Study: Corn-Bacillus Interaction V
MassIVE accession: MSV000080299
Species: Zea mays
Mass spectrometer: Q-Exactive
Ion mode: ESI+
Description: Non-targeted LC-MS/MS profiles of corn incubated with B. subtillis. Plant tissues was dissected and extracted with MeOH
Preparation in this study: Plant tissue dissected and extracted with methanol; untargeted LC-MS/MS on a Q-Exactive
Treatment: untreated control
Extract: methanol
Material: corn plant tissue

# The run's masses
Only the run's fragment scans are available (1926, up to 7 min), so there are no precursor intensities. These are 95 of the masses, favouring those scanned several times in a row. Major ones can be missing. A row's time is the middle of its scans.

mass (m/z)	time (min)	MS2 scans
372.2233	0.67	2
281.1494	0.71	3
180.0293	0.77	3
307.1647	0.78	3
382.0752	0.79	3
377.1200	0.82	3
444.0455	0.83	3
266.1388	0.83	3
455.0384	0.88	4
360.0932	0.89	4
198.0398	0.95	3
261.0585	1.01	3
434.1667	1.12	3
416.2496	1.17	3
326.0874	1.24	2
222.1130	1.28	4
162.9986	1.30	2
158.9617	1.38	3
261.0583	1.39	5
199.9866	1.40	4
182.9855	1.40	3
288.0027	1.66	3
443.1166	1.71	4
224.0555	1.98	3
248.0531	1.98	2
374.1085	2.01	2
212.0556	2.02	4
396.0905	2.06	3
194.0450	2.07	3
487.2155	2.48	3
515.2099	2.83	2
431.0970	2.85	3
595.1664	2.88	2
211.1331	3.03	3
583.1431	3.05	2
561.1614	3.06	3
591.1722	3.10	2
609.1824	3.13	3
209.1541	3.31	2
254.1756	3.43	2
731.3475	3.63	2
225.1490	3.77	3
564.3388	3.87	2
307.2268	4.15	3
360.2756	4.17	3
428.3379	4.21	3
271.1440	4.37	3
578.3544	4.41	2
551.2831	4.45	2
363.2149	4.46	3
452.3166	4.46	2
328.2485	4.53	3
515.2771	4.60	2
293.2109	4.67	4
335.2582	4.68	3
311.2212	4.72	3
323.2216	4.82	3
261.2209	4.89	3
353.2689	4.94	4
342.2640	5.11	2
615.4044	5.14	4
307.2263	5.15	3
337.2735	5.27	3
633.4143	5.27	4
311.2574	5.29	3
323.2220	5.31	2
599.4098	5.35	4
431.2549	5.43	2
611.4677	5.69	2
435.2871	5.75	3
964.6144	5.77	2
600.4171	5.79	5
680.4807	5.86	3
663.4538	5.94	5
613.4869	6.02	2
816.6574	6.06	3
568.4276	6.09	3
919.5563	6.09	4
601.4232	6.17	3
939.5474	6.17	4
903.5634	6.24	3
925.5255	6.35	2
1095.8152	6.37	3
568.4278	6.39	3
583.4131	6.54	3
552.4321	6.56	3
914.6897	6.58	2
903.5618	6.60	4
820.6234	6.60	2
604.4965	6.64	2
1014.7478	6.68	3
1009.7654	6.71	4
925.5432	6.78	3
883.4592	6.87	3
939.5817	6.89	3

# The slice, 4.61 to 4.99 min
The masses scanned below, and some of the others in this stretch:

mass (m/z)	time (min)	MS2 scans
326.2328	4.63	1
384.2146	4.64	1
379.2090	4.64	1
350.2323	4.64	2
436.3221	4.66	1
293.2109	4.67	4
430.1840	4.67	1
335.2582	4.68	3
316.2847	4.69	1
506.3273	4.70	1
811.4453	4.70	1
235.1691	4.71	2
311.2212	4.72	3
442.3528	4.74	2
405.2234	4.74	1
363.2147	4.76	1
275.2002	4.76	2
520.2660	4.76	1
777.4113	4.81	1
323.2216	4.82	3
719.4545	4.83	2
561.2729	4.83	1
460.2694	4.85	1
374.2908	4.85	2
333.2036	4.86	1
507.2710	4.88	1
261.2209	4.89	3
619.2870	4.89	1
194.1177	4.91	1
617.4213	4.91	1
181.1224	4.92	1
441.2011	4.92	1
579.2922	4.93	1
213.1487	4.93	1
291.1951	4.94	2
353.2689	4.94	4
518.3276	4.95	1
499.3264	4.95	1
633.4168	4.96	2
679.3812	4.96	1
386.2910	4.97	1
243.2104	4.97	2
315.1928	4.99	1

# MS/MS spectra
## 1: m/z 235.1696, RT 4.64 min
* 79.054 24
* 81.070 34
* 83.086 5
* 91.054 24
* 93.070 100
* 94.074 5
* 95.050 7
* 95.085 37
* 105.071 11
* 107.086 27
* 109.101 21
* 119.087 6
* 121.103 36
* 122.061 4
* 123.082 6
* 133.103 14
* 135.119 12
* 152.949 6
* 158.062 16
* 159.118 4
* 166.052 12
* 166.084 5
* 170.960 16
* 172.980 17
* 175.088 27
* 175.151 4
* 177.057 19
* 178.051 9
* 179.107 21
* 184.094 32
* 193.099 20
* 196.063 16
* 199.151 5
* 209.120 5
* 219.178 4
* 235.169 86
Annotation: Likely formula C15H22O2 ([M+H]+, ion C15H23O2+).
Peaks:
  m/z 79.054 C6H7+
  m/z 81.070 C6H9+
  m/z 83.086 C6H11+
  m/z 91.054 C7H7+
  m/z 93.070 C7H9+
  m/z 95.050 C6H7O+
  m/z 95.085 C7H11+
  m/z 105.071 C8H9+
  m/z 107.086 C8H11+
  m/z 109.101 C8H13+
  m/z 179.107 C11H15O2+ (loss of C4H8)
  m/z 235.169 C15H23O2+ precursor

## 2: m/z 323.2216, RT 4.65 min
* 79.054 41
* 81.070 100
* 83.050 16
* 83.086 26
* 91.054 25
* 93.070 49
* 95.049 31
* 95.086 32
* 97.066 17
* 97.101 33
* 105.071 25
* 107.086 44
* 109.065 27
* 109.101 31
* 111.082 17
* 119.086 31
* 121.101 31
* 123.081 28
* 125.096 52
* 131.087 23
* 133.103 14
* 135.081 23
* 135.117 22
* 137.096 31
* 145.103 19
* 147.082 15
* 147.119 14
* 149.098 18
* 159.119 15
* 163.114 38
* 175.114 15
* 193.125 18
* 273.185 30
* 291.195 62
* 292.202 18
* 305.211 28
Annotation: Tentatively the lipid FA 18:4;O2 methyl ester (C19H30O4, [M+H]+).
Peaks:
  m/z 79.054 C6H7+
  m/z 81.070 C6H9+
  m/z 83.050 C5H7O+
  m/z 83.086 C6H11+
  m/z 91.054 C7H7+
  m/z 93.070 C7H9+
  m/z 95.049 C6H7O+
  m/z 95.086 C7H11+
  m/z 97.066 C6H9O+
  m/z 97.101 C7H13+
  m/z 107.086 C8H11+
  m/z 109.065 C7H9O+
  m/z 109.101 C8H13+
  m/z 119.086 C9H11+
  m/z 123.081 C8H11O+
  m/z 125.096 C8H13O+
  m/z 135.081 C9H11O+
  m/z 135.117 C10H15+
  m/z 137.096 C9H13O+
  m/z 273.185 C18H25O2+
  m/z 291.195 C18H27O3+ (loss of CH4O)
  m/z 305.211 C19H29O3+ (loss of H2O)

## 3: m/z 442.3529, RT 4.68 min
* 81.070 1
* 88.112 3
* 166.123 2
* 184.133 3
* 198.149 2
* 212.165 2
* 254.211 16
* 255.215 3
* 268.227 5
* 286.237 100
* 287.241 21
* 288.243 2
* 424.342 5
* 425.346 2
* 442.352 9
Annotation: Tentative composition C25H48NO5+.
Peaks:
  m/z 254.211 C15H28NO2+
  m/z 268.227 C16H30NO2+
  m/z 286.237 C16H32NO3+
  m/z 424.342 C25H46NO4+ (loss of H2O)
  m/z 442.352 C25H48NO5+ precursor

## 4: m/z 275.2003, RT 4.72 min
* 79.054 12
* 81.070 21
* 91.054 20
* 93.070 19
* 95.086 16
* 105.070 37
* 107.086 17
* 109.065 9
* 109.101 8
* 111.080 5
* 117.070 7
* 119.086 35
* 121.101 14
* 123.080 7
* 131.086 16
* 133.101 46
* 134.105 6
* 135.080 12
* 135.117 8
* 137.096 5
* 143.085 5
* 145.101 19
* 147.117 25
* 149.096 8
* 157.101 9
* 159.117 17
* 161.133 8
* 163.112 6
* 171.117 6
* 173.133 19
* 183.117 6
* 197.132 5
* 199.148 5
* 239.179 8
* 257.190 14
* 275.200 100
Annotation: The ion is C18H27O2+.
Peaks:
  m/z 79.054 C6H7+
  m/z 81.070 C6H9+
  m/z 91.054 C7H7+
  m/z 93.070 C7H9+
  m/z 95.086 C7H11+
  m/z 105.070 C8H9+
  m/z 107.086 C8H11+
  m/z 109.065 C7H9O+
  m/z 109.101 C8H13+
  m/z 111.080 C7H11O+
  m/z 117.070 C9H9+
  m/z 119.086 C9H11+
  m/z 123.080 C8H11O+
  m/z 131.086 C10H11+
  m/z 133.101 C10H13+
  m/z 135.080 C9H11O+
  m/z 135.117 C10H15+
  m/z 137.096 C9H13O+
  m/z 143.085 C11H11+
  m/z 145.101 C11H13+
  m/z 147.117 C11H15+
  m/z 149.096 C10H13O+
  m/z 157.101 C12H13+
  m/z 159.117 C12H15+
  m/z 161.133 C12H17+
  m/z 163.112 C11H15O+
  m/z 171.117 C13H15+
  m/z 173.133 C13H17+
  m/z 197.132 C15H17+
  m/z 199.148 C15H19+ (loss of C3H8O2)
  m/z 239.179 C18H23+ (loss of 2 H2O)
  m/z 257.190 C18H25O+ (loss of H2O)
  m/z 275.200 C18H27O2+ precursor

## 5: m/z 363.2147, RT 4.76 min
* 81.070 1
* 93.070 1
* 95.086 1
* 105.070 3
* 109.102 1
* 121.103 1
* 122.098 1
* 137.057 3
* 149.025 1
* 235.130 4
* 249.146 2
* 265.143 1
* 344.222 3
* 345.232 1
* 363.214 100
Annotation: Likely formula C19H32O5 ([M+Na]+, ion C19H32NaO5+).
Peaks:
  m/z 81.070 C6H9+
  m/z 93.070 C7H9+
  m/z 95.086 C7H11+
  m/z 105.070 C8H9+
  m/z 137.057 C6H10NaO2+
  m/z 235.130 C12H20NaO3+
  m/z 249.146 C13H22NaO3+
  m/z 265.143 C15H21O4+
  m/z 363.214 C19H32NaO5+ precursor

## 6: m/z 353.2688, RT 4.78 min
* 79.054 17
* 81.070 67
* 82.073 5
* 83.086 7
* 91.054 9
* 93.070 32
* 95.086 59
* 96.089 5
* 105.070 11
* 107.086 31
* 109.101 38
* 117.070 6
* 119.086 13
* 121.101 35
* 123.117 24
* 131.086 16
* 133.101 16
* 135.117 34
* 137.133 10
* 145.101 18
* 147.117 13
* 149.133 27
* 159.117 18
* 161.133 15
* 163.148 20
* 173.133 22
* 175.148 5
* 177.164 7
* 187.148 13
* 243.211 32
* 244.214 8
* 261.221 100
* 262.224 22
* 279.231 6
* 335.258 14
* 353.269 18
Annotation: The ion is C21H37O4+.
Peaks:
  m/z 79.054 C6H7+
  m/z 81.070 C6H9+
  m/z 83.086 C6H11+
  m/z 91.054 C7H7+
  m/z 93.070 C7H9+
  m/z 95.086 C7H11+
  m/z 105.070 C8H9+
  m/z 107.086 C8H11+
  m/z 109.101 C8H13+
  m/z 117.070 C9H9+
  m/z 119.086 C9H11+
  m/z 123.117 C9H15+
  m/z 131.086 C10H11+
  m/z 133.101 C10H13+
  m/z 135.117 C10H15+
  m/z 137.133 C10H17+
  m/z 145.101 C11H13+
  m/z 147.117 C11H15+
  m/z 149.133 C11H17+
  m/z 159.117 C12H15+
  m/z 161.133 C12H17+
  m/z 163.148 C12H19+
  m/z 173.133 C13H17+
  m/z 175.148 C13H19+
  m/z 177.164 C13H21+
  m/z 187.148 C14H19+
  m/z 243.211 C18H27+
  m/z 261.221 C18H29O+ (loss of C3H8O3)
  m/z 279.231 C18H31O2+ (loss of C3H6O2)
  m/z 335.258 C21H35O3+ (loss of H2O)
  m/z 353.269 C21H37O4+ precursor

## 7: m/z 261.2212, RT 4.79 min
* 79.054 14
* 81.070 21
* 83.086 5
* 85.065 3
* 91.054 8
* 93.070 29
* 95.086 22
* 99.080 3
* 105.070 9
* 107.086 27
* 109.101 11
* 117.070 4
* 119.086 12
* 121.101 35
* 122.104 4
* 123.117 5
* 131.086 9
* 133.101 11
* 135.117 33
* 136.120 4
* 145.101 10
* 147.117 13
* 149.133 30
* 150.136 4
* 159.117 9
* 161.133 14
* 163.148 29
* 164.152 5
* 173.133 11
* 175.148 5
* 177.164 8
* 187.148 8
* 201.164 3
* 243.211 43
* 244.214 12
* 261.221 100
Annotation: The ion is C18H29O+. Class: Fatty Acyls.
Peaks:
  m/z 79.054 C6H7+
  m/z 81.070 C6H9+
  m/z 83.086 C6H11+
  m/z 85.065 C5H9O+
  m/z 91.054 C7H7+
  m/z 93.070 C7H9+
  m/z 95.086 C7H11+
  m/z 99.080 C6H11O+
  m/z 105.070 C8H9+
  m/z 107.086 C8H11+
  m/z 109.101 C8H13+
  m/z 117.070 C9H9+
  m/z 119.086 C9H11+
  m/z 123.117 C9H15+
  m/z 131.086 C10H11+
  m/z 133.101 C10H13+
  m/z 135.117 C10H15+
  m/z 145.101 C11H13+
  m/z 147.117 C11H15+
  m/z 149.133 C11H17+
  m/z 159.117 C12H15+
  m/z 161.133 C12H17+
  m/z 163.148 C12H19+ (loss of C6H10O)
  m/z 173.133 C13H17+ (loss of C5H12O)
  m/z 175.148 C13H19+ (loss of C5H10O)
  m/z 177.164 C13H21+ (loss of C5H8O)
  m/z 187.148 C14H19+ (loss of C4H10O)
  m/z 201.164 C15H21+ (loss of C3H8O)
  m/z 243.211 C18H27+ (loss of H2O)
  m/z 261.221 C18H29O+ precursor

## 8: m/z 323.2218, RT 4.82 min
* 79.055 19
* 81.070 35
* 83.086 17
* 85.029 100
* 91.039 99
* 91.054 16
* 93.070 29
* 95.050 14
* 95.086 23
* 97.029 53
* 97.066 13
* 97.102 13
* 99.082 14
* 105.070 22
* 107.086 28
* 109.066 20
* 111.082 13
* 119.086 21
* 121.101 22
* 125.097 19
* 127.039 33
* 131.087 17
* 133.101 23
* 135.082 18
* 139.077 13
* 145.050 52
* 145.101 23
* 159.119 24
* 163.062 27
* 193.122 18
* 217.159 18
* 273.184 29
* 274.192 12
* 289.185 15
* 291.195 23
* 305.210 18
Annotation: Formula only (level 4): ion C19H31O4+; adduct uncertain.
Peaks:
  m/z 79.055 C6H7+
  m/z 81.070 C6H9+
  m/z 83.086 C6H11+
  m/z 85.029 C4H5O2+
  m/z 91.039 C3H7O3+
  m/z 91.054 C7H7+
  m/z 93.070 C7H9+
  m/z 95.050 C6H7O+
  m/z 95.086 C7H11+
  m/z 97.029 C5H5O2+
  m/z 105.070 C8H9+
  m/z 107.086 C8H11+
  m/z 119.086 C9H11+
  m/z 125.097 C8H13O+
  m/z 127.039 C6H7O3+
  m/z 133.101 C10H13+
  m/z 145.050 C6H9O4+
  m/z 145.101 C11H13+
  m/z 193.122 C12H17O2+
  m/z 217.159 C15H21O+
  m/z 273.184 C18H25O2+
  m/z 274.192 C18H26O2+•
  m/z 291.195 C18H27O3+ (loss of CH4O)
  m/z 305.210 C19H29O3+ (loss of H2O)

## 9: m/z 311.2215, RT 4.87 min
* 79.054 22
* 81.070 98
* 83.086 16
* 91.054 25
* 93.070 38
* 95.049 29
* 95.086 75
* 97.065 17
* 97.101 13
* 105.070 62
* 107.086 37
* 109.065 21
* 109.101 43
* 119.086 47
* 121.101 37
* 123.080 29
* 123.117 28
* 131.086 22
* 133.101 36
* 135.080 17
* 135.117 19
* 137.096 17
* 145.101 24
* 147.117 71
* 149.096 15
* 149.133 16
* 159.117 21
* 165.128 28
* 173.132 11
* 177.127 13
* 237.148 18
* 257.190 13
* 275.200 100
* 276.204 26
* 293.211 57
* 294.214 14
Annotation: The ion is C18H31O4+.
Peaks:
  m/z 79.054 C6H7+
  m/z 81.070 C6H9+
  m/z 83.086 C6H11+
  m/z 91.054 C7H7+
  m/z 93.070 C7H9+
  m/z 95.049 C6H7O+
  m/z 95.086 C7H11+
  m/z 97.065 C6H9O+
  m/z 97.101 C7H13+
  m/z 105.070 C8H9+
  m/z 107.086 C8H11+
  m/z 109.065 C7H9O+
  m/z 109.101 C8H13+
  m/z 119.086 C9H11+
  m/z 123.080 C8H11O+
  m/z 123.117 C9H15+
  m/z 131.086 C10H11+
  m/z 133.101 C10H13+
  m/z 135.080 C9H11O+
  m/z 135.117 C10H15+
  m/z 137.096 C9H13O+
  m/z 145.101 C11H13+
  m/z 147.117 C11H15+
  m/z 149.096 C10H13O+
  m/z 149.133 C11H17+
  m/z 159.117 C12H15+
  m/z 165.128 C11H17O+
  m/z 177.127 C12H17O+
  m/z 237.148 C14H21O3+ (loss of C4H10O)
  m/z 257.190 C18H25O+ (loss of 3 H2O)
  m/z 275.200 C18H27O2+ (loss of 2 H2O)
  m/z 293.211 C18H29O3+ (loss of H2O)

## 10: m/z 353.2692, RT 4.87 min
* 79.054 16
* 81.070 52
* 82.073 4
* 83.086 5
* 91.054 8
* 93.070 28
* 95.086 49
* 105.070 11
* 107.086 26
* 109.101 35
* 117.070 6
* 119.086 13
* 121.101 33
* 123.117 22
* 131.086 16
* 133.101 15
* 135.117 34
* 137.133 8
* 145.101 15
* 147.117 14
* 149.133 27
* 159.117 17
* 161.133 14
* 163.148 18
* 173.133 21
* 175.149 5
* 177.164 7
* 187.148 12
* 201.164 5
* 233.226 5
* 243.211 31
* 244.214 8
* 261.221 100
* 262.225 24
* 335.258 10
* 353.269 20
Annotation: The ion is C21H37O4+. Class: Fatty Acyls.
Peaks:
  m/z 79.054 C6H7+
  m/z 81.070 C6H9+
  m/z 83.086 C6H11+
  m/z 91.054 C7H7+
  m/z 93.070 C7H9+
  m/z 95.086 C7H11+
  m/z 105.070 C8H9+
  m/z 107.086 C8H11+
  m/z 109.101 C8H13+
  m/z 117.070 C9H9+
  m/z 119.086 C9H11+
  m/z 123.117 C9H15+
  m/z 131.086 C10H11+
  m/z 133.101 C10H13+
  m/z 135.117 C10H15+
  m/z 137.133 C10H17+
  m/z 145.101 C11H13+
  m/z 147.117 C11H15+
  m/z 149.133 C11H17+
  m/z 159.117 C12H15+
  m/z 161.133 C12H17+
  m/z 163.148 C12H19+
  m/z 173.133 C13H17+
  m/z 175.149 C13H19+
  m/z 177.164 C13H21+
  m/z 187.148 C14H19+
  m/z 233.226 C17H29+
  m/z 243.211 C18H27+
  m/z 261.221 C18H29O+ (loss of C3H8O3)
  m/z 335.258 C21H35O3+ (loss of H2O)
  m/z 353.269 C21H37O4+ precursor

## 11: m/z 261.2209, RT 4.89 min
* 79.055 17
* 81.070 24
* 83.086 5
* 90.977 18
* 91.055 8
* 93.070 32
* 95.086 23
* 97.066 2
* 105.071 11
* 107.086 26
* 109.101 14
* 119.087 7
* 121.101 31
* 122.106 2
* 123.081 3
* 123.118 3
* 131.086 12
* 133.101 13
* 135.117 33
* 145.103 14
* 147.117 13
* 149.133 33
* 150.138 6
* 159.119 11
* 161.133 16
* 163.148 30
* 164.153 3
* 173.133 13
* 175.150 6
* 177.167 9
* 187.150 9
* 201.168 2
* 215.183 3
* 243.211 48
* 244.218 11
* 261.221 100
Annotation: The ion is C18H29O+. Class: Fatty Acyls.
Peaks:
  m/z 79.055 C6H7+
  m/z 81.070 C6H9+
  m/z 83.086 C6H11+
  m/z 91.055 C7H7+
  m/z 93.070 C7H9+
  m/z 95.086 C7H11+
  m/z 97.066 C6H9O+
  m/z 105.071 C8H9+
  m/z 107.086 C8H11+
  m/z 109.101 C8H13+
  m/z 123.081 C8H11O+
  m/z 131.086 C10H11+
  m/z 133.101 C10H13+
  m/z 135.117 C10H15+
  m/z 147.117 C11H15+
  m/z 149.133 C11H17+
  m/z 161.133 C12H17+
  m/z 163.148 C12H19+ (loss of C6H10O)
  m/z 173.133 C13H17+ (loss of C5H12O)
  m/z 243.211 C18H27+ (loss of H2O)
  m/z 244.218 C18H28+•
  m/z 261.221 C18H29O+ precursor

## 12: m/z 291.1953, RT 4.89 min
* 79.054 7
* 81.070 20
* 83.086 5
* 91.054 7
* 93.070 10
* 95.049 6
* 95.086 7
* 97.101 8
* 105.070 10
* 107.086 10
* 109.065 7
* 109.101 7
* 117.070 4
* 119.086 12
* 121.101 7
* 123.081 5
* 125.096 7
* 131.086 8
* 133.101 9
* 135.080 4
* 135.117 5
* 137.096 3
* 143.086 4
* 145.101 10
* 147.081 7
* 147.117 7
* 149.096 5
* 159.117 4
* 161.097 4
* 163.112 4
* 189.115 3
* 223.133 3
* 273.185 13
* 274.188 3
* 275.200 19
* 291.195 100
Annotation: Level 3: related to the [M+H-H2O]+ ion of FA 18:4+1O, CCC=CCC1C(=O)C=CC1CCCCCCCC(=O)O, with +O (+15.9949 Da). That gives C18H27O3+. Most simply an extra oxygen (hydroxylated or oxidized form), position undetermined. The link is tentative.
Peaks:
  m/z 79.054 C6H7+
  m/z 81.070 C6H9+
  m/z 91.054 C7H7+
  m/z 93.070 C7H9+
  m/z 95.049 C6H7O+
  m/z 95.086 C7H11+
  m/z 105.070 C8H9+
  m/z 107.086 C8H11+
  m/z 109.065 C7H9O+
  m/z 109.101 C8H13+
  m/z 117.070 C9H9+
  m/z 119.086 C9H11+
  m/z 123.081 C8H11O+
  m/z 125.096 C8H13O+
  m/z 131.086 C10H11+
  m/z 133.101 C10H13+
  m/z 135.080 C9H11O+
  m/z 135.117 C10H15+
  m/z 137.096 C9H13O+
  m/z 143.086 C11H11+
  m/z 145.101 C11H13+
  m/z 147.081 C10H11O+
  m/z 147.117 C11H15+
  m/z 149.096 C10H13O+
  m/z 159.117 C12H15+
  m/z 161.097 C11H13O+
  m/z 163.112 C11H15O+
  m/z 223.133 C13H19O3+ (loss of C5H8)
  m/z 273.185 C18H25O2+ (loss of H2O)
  m/z 291.195 C18H27O3+ precursor

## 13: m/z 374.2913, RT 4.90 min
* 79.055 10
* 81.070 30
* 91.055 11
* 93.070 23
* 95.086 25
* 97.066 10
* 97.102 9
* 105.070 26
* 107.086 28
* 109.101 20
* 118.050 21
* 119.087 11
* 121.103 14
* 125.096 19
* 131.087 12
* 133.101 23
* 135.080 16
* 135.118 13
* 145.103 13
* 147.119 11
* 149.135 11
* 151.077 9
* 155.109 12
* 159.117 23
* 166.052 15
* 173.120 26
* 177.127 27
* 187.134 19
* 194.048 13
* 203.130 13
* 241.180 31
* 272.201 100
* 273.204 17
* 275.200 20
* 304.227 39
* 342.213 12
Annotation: Tentative composition C20H40NO5+. A better scan would help confirm this.
Peaks:
  m/z 79.055 C6H7+
  m/z 81.070 C6H9+
  m/z 91.055 C7H7+
  m/z 93.070 C7H9+
  m/z 95.086 C7H11+
  m/z 97.066 C6H9O+
  m/z 105.070 C8H9+
  m/z 107.086 C8H11+
  m/z 109.101 C8H13+
  m/z 125.096 C8H13O+
  m/z 133.101 C10H13+
  m/z 135.080 C9H11O+
  m/z 159.117 C12H15+
  m/z 173.120 C12H15N+•
  m/z 177.127 C12H17O+
  m/z 187.134 C10H19O3+
  m/z 203.130 C13H17NO+•
  m/z 241.180 C14H25O3+
  m/z 272.201 C18H26NO+
  m/z 275.200 C18H27O2+
  m/z 304.227 C19H30NO2+

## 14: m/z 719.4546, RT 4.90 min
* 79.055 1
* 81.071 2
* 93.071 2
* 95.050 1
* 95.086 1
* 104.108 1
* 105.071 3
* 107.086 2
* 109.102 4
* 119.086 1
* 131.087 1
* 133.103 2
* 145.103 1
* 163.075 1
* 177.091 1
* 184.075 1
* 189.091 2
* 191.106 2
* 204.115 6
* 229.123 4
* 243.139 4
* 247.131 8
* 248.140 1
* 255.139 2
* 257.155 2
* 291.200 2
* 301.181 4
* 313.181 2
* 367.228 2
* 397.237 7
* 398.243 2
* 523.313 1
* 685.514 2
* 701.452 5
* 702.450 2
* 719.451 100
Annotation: Fragments with one fitting formula: 119.086 C9H11+, 107.086 C8H11+, 105.071 C8H9+, 95.086 C7H11+, 95.050 C6H7O+, 93.071 C7H9+, 81.071 C6H9+, 79.055 C6H7+.

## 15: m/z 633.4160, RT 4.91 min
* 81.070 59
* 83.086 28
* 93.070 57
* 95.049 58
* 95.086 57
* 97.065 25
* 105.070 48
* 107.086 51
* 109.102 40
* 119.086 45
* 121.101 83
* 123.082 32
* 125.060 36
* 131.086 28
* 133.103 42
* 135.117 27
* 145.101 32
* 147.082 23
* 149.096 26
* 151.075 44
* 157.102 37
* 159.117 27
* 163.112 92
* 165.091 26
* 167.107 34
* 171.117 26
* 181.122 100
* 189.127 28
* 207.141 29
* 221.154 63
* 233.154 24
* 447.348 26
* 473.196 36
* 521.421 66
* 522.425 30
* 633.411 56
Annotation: Fragments with one fitting formula: 171.117 C13H15+, 159.117 C12H15+, 157.102 C12H13+, 149.096 C10H13O+, 145.101 C11H13+, 135.117 C10H15+, 131.086 C10H11+, 125.060 C7H9O2+, 119.086 C9H11+, 107.086 C8H11+, 105.070 C8H9+, 97.065 C6H9O+, 95.086 C7H11+, 95.049 C6H7O+, 93.070 C7H9+, 83.086 C6H11+, 81.070 C6H9+.

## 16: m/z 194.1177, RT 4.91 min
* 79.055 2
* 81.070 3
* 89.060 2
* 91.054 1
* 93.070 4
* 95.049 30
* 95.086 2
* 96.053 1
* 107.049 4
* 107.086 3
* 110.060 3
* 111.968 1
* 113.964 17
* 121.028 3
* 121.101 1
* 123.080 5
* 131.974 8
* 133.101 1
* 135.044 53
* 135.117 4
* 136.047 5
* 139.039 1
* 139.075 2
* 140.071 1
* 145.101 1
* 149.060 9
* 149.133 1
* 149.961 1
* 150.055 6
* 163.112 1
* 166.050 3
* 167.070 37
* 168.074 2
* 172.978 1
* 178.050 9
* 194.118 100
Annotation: Likely formula C11H15NO2 ([M+H]+, ion C11H16NO2+).
Peaks:
  m/z 81.070 C6H9+
  m/z 93.070 C7H9+
  m/z 95.049 C6H7O+ (loss of C5H9NO)
  m/z 107.049 C7H7O+ (loss of C4H9NO)
  m/z 107.086 C8H11+ (loss of C3H5NO2)
  m/z 110.060 C6H8NO+ (loss of C5H8O)
  m/z 121.028 C7H5O2+ (loss of C4H11N)
  m/z 123.080 C8H11O+ (loss of C3H5NO)
  m/z 135.044 C8H7O2+ (loss of C3H9N)
  m/z 135.117 C10H15+ (loss of CHNO2)
  m/z 149.060 C9H9O2+ (loss of C2H7N)
  m/z 150.055 C8H8NO2+ (loss of C3H8)
  m/z 194.118 C11H16NO2+ precursor

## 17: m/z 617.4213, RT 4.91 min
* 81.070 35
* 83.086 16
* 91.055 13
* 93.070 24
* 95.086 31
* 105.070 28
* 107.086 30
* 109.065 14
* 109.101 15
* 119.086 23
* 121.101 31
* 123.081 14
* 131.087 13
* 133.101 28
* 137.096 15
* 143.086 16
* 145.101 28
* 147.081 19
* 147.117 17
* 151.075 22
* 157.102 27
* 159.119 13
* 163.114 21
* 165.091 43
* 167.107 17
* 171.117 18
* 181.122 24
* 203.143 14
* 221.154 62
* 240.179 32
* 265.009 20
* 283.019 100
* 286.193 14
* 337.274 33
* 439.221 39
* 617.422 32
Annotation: Tentative composition C40H57O5+. This ion alone may not settle the call.
Peaks:
  m/z 81.070 C6H9+
  m/z 83.086 C6H11+
  m/z 91.055 C7H7+
  m/z 93.070 C7H9+
  m/z 95.086 C7H11+
  m/z 105.070 C8H9+
  m/z 107.086 C8H11+
  m/z 109.065 C7H9O+
  m/z 109.101 C8H13+
  m/z 119.086 C9H11+
  m/z 123.081 C8H11O+
  m/z 133.101 C10H13+
  m/z 137.096 C9H13O+
  m/z 143.086 C11H11+
  m/z 145.101 C11H13+
  m/z 147.081 C10H11O+
  m/z 147.117 C11H15+
  m/z 151.075 C9H11O2+
  m/z 157.102 C12H13+
  m/z 165.091 C10H13O2+
  m/z 167.107 C10H15O2+
  m/z 171.117 C13H15+
  m/z 181.122 C11H17O2+
  m/z 203.143 C14H19O+
  m/z 221.154 C14H21O2+
  m/z 286.193 C19H26O2+•
  m/z 337.274 C21H37O3+
  m/z 617.422 C40H57O5+ precursor

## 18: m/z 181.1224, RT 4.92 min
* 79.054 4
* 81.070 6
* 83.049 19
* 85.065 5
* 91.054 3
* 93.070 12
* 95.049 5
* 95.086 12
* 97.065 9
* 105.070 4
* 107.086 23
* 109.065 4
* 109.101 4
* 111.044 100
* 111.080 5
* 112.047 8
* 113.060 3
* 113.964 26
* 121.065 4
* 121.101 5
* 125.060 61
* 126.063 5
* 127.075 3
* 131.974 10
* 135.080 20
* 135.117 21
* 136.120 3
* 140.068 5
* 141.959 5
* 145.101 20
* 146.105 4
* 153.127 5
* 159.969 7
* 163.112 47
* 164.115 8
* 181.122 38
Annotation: The ion is C11H17O2+.
Peaks:
  m/z 81.070 C6H9+
  m/z 83.049 C5H7O+ (loss of C6H10O)
  m/z 85.065 C5H9O+ (loss of C6H8O)
  m/z 93.070 C7H9+ (loss of C4H8O2)
  m/z 95.049 C6H7O+ (loss of C5H10O)
  m/z 95.086 C7H11+ (loss of C4H6O2)
  m/z 97.065 C6H9O+ (loss of C5H8O)
  m/z 105.070 C8H9+ (loss of C3H8O2)
  m/z 107.086 C8H11+ (loss of C3H6O2)
  m/z 109.065 C7H9O+ (loss of C4H8O)
  m/z 111.044 C6H7O2+ (loss of C5H10)
  m/z 111.080 C7H11O+ (loss of C4H6O)
  m/z 121.065 C8H9O+ (loss of C3H8O)
  m/z 125.060 C7H9O2+ (loss of C4H8)
  m/z 135.080 C9H11O+ (loss of C2H6O)
  m/z 135.117 C10H15+ (loss of CH2O2)
  m/z 145.101 C11H13+ (loss of 2 H2O)
  m/z 153.127 C10H17O+ (loss of CO)
  m/z 163.112 C11H15O+ (loss of H2O)
  m/z 181.122 C11H17O2+ precursor

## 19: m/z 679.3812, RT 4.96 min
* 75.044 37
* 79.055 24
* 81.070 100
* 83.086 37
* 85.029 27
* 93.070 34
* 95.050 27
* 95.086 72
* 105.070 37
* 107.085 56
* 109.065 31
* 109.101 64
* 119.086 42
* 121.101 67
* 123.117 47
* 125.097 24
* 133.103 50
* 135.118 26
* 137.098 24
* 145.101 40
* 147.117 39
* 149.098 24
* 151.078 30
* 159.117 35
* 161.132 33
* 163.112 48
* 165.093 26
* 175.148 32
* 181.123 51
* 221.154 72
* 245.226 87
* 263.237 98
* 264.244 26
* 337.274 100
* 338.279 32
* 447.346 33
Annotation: Formula candidates: C40H55O9+ 0.17; C35H55N2O11+ 0.14; C38H56NaO9+ 0.09. Fragments with one fitting formula: 161.132 C12H17+, 159.117 C12H15+, 147.117 C11H15+, 145.101 C11H13+, 123.117 C9H15+, 119.086 C9H11+, 109.101 C8H13+, 109.065 C7H9O+, 107.085 C8H11+, 105.070 C8H9+, 95.086 C7H11+, 93.070 C7H9+, 83.086 C6H11+, 81.070 C6H9+, 79.055 C6H7+, 75.044 C3H7O2+.

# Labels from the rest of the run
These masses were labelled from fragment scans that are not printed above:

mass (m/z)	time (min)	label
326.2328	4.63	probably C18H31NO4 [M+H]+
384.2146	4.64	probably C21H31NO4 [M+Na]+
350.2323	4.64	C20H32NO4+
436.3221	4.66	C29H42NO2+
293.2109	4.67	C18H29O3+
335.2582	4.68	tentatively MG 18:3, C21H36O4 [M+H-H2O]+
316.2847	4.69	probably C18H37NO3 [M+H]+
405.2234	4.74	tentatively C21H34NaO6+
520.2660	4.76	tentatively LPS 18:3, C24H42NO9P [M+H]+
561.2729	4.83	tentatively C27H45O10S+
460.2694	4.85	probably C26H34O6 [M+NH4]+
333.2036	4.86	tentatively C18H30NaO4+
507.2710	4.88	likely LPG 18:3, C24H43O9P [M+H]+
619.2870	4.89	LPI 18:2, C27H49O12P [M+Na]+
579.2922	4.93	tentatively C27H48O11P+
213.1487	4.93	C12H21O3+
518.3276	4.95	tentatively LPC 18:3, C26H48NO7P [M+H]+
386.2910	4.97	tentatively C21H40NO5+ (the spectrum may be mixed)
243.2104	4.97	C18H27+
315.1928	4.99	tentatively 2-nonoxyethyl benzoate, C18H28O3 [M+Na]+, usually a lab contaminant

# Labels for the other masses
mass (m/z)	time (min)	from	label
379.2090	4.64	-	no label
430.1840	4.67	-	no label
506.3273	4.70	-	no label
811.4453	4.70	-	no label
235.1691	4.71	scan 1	probably C15H22O2 [M+H]+
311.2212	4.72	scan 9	C18H31O4+
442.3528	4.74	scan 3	tentatively C25H48NO5+
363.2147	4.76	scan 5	probably C19H32O5 [M+Na]+
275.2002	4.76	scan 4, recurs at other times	C18H27O2+ (perhaps background, or a peak's tail)
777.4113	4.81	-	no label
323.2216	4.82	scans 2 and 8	tentatively FA 18:4;O2 methyl ester, C19H30O4 [M+H]+
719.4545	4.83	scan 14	no label
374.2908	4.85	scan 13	tentatively C20H40NO5+
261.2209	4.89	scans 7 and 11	C18H29O+
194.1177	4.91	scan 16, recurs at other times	probably C11H15NO2 [M+H]+ (perhaps background, or a peak's tail)
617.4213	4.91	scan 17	tentatively C40H57O5+
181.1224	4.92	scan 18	C11H17O2+
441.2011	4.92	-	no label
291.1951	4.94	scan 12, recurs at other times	C18H27O3+ (perhaps background, or a peak's tail)
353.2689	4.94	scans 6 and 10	C21H37O4+
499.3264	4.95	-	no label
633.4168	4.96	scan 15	no label
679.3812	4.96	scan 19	no label